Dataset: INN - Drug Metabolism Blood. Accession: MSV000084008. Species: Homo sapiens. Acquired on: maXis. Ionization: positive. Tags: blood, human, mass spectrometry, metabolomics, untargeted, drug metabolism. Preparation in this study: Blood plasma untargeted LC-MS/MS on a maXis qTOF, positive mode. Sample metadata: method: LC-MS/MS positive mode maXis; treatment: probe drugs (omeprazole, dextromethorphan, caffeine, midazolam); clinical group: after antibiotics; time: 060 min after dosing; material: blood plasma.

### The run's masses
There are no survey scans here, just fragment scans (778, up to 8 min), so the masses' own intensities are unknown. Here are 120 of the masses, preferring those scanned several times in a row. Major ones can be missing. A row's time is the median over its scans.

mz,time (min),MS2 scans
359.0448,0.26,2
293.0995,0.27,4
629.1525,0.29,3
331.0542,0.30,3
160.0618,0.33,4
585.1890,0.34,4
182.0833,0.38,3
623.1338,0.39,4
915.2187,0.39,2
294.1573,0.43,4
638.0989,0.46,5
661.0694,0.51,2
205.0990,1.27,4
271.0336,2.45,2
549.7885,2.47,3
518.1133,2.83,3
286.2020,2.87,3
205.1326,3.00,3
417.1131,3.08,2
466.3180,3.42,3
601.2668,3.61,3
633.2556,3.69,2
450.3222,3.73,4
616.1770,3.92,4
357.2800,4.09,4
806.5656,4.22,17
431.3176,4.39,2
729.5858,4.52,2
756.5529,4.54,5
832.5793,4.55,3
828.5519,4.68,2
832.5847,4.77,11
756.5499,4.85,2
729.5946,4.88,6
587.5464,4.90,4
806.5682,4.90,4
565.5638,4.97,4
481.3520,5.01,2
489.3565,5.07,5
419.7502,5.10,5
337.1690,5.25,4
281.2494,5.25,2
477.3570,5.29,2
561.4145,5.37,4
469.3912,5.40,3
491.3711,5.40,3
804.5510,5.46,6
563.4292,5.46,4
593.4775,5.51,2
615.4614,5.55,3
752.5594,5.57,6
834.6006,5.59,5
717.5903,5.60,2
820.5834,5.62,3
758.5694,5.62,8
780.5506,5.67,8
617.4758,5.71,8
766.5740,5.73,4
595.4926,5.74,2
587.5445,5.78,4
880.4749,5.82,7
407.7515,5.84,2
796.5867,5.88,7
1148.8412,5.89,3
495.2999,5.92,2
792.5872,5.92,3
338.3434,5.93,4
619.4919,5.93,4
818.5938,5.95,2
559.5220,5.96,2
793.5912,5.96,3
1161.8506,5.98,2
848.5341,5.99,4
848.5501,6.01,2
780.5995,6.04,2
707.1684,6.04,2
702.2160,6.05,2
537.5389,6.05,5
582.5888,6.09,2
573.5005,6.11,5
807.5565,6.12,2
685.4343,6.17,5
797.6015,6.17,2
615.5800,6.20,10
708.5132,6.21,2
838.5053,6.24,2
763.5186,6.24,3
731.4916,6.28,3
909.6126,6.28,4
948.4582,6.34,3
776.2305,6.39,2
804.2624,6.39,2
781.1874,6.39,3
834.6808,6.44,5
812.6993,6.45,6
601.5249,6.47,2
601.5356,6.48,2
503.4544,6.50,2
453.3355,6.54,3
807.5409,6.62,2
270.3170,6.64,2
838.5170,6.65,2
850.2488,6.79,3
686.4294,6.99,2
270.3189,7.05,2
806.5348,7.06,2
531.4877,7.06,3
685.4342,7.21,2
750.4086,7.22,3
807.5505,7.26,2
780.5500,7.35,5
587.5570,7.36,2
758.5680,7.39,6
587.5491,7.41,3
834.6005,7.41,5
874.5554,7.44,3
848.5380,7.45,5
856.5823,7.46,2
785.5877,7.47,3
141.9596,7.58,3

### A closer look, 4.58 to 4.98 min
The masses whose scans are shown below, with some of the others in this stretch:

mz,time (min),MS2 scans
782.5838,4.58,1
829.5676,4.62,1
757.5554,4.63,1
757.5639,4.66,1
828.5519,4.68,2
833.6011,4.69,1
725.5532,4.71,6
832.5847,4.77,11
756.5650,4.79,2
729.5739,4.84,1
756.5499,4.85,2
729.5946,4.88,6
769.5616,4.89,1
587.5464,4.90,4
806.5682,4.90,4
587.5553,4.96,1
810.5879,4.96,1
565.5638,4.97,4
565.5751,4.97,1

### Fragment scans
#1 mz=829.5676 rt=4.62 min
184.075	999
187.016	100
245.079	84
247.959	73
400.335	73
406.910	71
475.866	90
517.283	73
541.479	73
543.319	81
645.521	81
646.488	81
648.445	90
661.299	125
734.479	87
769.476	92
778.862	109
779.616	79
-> Best ion formula, uncertain: C44H82N2O10P+.
Fragment ions: 517.283: C21H46N2O10P+ | 734.479: C41H69NO8P+

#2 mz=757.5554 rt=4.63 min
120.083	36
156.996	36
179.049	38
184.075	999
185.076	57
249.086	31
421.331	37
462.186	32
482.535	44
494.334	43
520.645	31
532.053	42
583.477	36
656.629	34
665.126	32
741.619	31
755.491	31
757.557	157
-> A weak lead: PC 34:3, C42H78NO8P, [M+H]+. The selected precursor is its M+1 isotope peak.

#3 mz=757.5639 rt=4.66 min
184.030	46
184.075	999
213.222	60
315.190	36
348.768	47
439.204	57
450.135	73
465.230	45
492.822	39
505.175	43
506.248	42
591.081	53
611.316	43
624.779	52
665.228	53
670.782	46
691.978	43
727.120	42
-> A weak lead: PC 34:3, C42H78NO8P, [M+H]+. The selected precursor is its M+1 isotope peak.

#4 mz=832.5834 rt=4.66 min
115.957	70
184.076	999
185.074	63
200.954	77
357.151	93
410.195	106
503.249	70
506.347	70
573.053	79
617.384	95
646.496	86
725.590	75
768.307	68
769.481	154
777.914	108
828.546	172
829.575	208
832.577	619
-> PC 40:7, C48H82NO8P, [M+H]+; phosphatidylcholine by its class-specific fragments. Sum composition; the individual chains are not resolved.
Fragment ions: 184.076: C12H10NO+ | 646.496: C39H69NO4P+ | 832.577: precursor

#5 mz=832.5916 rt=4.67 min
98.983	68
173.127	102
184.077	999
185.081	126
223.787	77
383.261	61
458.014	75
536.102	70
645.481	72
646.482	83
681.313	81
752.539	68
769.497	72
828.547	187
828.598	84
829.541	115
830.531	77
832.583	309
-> Best ion formula, uncertain: C48H83NO8P+.
Fragment ions: 98.983: H4O4P+ | 184.077: C12H10NO+ | 645.481: C36H70O7P+ | 646.482: C35H69NO7P+ | 832.583: precursor

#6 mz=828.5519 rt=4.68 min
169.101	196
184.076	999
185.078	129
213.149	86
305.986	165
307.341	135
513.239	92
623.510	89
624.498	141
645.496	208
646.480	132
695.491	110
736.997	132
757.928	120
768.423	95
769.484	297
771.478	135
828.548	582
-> Best ion formula, uncertain: C48H79NO8P+.
Fragment ions: 184.076: C12H10NO+ | 213.149: C12H21O3+ | 513.239: C29H38O6P+ | 769.484: C45H70O8P+ (C3H9N lost) | 828.548: precursor

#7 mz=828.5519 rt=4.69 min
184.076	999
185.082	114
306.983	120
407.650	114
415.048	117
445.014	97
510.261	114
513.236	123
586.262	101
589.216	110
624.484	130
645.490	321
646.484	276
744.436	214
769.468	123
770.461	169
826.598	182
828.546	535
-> PC 40:9, C48H78NO8P, [M+H]+; phosphatidylcholine by its class-specific fragments.
Fragment ions: 184.076: C12H10NO+ | 510.261: C26H41NO7P+ | 513.236: C29H38O6P+ | 828.546: precursor

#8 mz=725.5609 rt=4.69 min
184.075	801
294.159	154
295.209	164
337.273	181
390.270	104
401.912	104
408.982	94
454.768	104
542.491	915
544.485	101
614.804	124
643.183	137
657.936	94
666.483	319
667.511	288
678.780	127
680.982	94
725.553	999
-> A weak lead: SM 36:4;O2, C41H77N2O6P, [M+H]+.
Fragment ions: 666.483: C38H69NO6P+ (C3H9N lost) | 725.553: precursor

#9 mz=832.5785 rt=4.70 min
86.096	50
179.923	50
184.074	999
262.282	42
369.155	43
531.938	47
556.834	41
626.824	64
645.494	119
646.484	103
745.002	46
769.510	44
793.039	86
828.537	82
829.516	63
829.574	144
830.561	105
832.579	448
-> A weak lead: PC 40:7, C48H82NO8P, [M+H]+. This scan alone may not settle the call.
Fragment ions: 86.096: C5H12N+ | 646.484: C35H69NO7P+ | 769.510: C46H74O7P+ | 832.579: precursor

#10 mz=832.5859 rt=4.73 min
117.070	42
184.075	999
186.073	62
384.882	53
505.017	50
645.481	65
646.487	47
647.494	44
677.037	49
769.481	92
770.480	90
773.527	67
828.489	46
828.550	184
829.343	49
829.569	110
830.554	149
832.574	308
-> PC 40:7, C48H82NO8P, [M+H]+; phosphatidylcholine by its class-specific fragments.
Fragment ions: 117.070: C9H9+ | 645.481: C36H70O7P+ | 646.487: C35H69NO7P+

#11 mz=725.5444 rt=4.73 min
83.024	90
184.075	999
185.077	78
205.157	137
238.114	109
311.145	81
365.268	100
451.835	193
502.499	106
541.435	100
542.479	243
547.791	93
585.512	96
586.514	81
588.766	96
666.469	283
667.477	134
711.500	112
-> Losses from the precursor: C3H9N to 666.469. Small ions: 83.024 C3H3N2O+.

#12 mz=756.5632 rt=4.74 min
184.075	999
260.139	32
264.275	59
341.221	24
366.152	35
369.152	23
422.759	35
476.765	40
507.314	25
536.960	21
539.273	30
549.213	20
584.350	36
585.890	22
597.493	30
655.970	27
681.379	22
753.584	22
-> A weak lead: PC 34:3, C42H78NO8P, [M+H]+. This scan alone may not settle the call.

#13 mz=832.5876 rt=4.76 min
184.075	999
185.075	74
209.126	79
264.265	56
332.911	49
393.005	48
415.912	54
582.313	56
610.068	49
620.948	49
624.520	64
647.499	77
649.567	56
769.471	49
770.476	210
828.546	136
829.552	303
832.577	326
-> PC 40:7, C48H82NO8P, [M+H]+; phosphatidylcholine by its class-specific fragments. Only the total of carbons and double bonds is known.
Fragment ions: 582.313: C30H49NO8P+ | 832.577: precursor

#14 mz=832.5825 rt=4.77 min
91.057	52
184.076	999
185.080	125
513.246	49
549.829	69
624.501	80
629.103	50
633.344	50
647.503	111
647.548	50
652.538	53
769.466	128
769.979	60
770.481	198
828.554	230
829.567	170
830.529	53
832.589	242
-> Likely the lipid PC 40:7 (C48H82NO8P, [M+H]+).
Fragment ions: 184.076: C12H10NO+ | 832.589: precursor

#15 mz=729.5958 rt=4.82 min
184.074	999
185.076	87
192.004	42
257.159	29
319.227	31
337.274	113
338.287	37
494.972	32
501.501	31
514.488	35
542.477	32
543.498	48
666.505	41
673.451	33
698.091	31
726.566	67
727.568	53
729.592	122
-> Likely formula C41H81N2O6P ([M+H]+, ion C41H82N2O6P+). Likely class: Sphingolipids.
Fragment ions: 192.004: C5H7NO5P+ | 729.592: precursor

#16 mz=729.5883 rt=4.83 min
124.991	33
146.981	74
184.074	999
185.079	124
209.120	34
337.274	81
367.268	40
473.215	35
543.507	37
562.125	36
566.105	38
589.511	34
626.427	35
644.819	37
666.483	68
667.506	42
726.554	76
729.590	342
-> Likely the lipid SM 36:2;O2 (C41H81N2O6P, [M+H]+).
Fragment ions: 367.268: C17H40N2O4P+

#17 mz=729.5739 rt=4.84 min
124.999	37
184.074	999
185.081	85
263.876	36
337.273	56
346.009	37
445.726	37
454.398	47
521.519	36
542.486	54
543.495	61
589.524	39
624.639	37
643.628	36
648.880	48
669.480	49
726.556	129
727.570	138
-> Formula candidates: C42H82O7P+ 0.12.

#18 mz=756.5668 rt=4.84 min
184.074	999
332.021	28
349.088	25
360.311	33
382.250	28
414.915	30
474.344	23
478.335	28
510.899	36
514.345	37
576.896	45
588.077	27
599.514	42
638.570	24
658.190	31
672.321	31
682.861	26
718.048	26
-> A weak lead: SM 36:5;O3, C41H75N2O7P, [M+NH4]+.

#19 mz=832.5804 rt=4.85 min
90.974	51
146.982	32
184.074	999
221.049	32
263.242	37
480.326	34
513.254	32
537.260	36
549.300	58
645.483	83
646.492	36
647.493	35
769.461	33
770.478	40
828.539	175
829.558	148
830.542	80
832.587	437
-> Best ion formula, uncertain: C48H83NO8P+.
Fragment ions: 549.300: C30H46O7P+ | 645.483: C36H70O7P+ | 832.587: precursor

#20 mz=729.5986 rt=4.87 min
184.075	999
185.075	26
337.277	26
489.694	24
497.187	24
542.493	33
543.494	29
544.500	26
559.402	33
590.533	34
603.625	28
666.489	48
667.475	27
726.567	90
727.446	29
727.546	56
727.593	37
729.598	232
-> A weak lead: SM 36:2;O2, C41H81N2O6P, [M+H]+. This scan alone may not settle the call.

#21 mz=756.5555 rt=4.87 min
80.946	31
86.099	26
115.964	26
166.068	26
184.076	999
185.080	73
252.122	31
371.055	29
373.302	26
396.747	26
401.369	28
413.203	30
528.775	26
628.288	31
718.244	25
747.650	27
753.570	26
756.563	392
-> Level 3: PC 34:3 | C42H78NO8P | [M+H]+. Sum composition; the individual chains are not resolved.

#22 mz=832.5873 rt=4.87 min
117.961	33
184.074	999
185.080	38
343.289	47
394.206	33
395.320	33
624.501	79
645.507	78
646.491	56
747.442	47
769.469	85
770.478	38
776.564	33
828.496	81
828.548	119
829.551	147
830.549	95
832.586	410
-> Lipid: PC 40:7 (C48H82NO8P, [M+H]+). Sum composition; the individual chains are not resolved.
Fragment ions: 646.491: C39H69NO4P+ | 832.586: precursor

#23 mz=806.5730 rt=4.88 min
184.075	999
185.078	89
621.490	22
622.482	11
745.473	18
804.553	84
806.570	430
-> phosphatidylcholine; PC 38:6; C46H80NO8P; [M+H]+. Sum composition; the individual chains are not resolved.

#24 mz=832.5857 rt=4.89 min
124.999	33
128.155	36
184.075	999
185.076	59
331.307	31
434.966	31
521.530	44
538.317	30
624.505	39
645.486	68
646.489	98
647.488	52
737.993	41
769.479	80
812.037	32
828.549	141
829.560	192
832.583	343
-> Level 3: PC 40:7 | C48H82NO8P | [M+H]+.
Fragment ions: 521.530: C35H69O2+ | 645.486: C36H70O7P+ | 646.489: C39H69NO4P+ | 832.583: precursor

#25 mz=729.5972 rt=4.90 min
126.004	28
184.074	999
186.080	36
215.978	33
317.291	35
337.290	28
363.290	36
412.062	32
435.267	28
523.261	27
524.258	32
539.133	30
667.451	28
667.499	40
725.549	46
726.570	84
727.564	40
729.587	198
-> Likely the lipid SM 36:2;O2 (C41H81N2O6P, [M+H]+).

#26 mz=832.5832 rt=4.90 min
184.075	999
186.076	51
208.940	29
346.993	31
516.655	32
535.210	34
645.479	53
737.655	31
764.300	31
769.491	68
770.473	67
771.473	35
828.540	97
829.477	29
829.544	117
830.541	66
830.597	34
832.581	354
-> Level 3: PC 40:7 | C48H82NO8P | [M+H]+. Sum composition; the individual chains are not resolved.
Fragment ions: 186.076: C8H12NO4+ | 832.581: precursor

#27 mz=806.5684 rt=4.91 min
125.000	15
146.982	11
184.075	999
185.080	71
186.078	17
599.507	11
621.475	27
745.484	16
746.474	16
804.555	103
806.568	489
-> Fragments are those of a phosphatidylcholine. Mass fits PC 38:6, C46H80NO8P, as [M+H]+.

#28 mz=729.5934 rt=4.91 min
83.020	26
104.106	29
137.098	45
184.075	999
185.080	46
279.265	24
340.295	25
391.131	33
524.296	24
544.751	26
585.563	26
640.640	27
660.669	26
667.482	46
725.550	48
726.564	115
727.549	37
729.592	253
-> Level 3: SM 36:2;O2 | C41H81N2O6P | [M+H]+.

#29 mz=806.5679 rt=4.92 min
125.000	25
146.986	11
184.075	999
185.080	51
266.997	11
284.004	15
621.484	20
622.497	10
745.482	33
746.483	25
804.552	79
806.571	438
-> Level 3: PC 38:6 | C46H80NO8P | [M+H]+.

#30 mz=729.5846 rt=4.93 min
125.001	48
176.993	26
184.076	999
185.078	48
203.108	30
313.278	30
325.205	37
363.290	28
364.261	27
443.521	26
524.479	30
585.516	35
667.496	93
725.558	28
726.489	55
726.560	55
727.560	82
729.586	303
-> Likely the lipid SM 36:2;O2 (C41H81N2O6P, [M+H]+).
Fragment ions: 125.001: C2H6O4P+ | 184.076: C12H10NO+ | 729.586: precursor

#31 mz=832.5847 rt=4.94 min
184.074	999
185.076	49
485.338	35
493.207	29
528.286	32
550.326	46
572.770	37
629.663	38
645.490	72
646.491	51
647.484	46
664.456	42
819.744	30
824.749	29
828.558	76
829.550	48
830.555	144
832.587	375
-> phosphatidylcholine; PC 40:7; C48H82NO8P; [M+H]+. Sum composition; the individual chains are not resolved.
Fragment ions: 550.326: C30H49NO6P+ | 645.490: C36H70O7P+ | 646.491: C39H69NO4P+ | 832.587: precursor

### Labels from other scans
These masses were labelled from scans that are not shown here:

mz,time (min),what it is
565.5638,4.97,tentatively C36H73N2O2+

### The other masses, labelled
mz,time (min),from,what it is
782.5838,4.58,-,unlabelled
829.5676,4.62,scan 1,tentatively C44H82N2O10P+
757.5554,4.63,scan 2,perhaps an isotope peak of C42H79NO8P+
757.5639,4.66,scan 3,perhaps an isotope peak of C42H79NO8P+
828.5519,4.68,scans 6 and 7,"PC 40:9, C48H78NO8P [M+H]+"
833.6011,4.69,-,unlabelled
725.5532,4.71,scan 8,"tentatively SM 36:4;O2, C41H77N2O6P [M+H]+"
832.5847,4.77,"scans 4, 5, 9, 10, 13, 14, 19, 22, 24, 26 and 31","PC 40:7, C48H82NO8P [M+H]+"
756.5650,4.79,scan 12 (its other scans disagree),"tentatively PC 34:3, C42H78NO8P [M+H]+"
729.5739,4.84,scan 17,unlabelled
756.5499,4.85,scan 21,"PC 34:3, C42H78NO8P [M+H]+"
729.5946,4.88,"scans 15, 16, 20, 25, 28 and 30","likely SM 36:2;O2, C41H81N2O6P [M+H]+"
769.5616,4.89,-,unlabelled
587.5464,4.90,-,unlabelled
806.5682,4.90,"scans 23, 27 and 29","PC 38:6, C46H80NO8P [M+H]+"
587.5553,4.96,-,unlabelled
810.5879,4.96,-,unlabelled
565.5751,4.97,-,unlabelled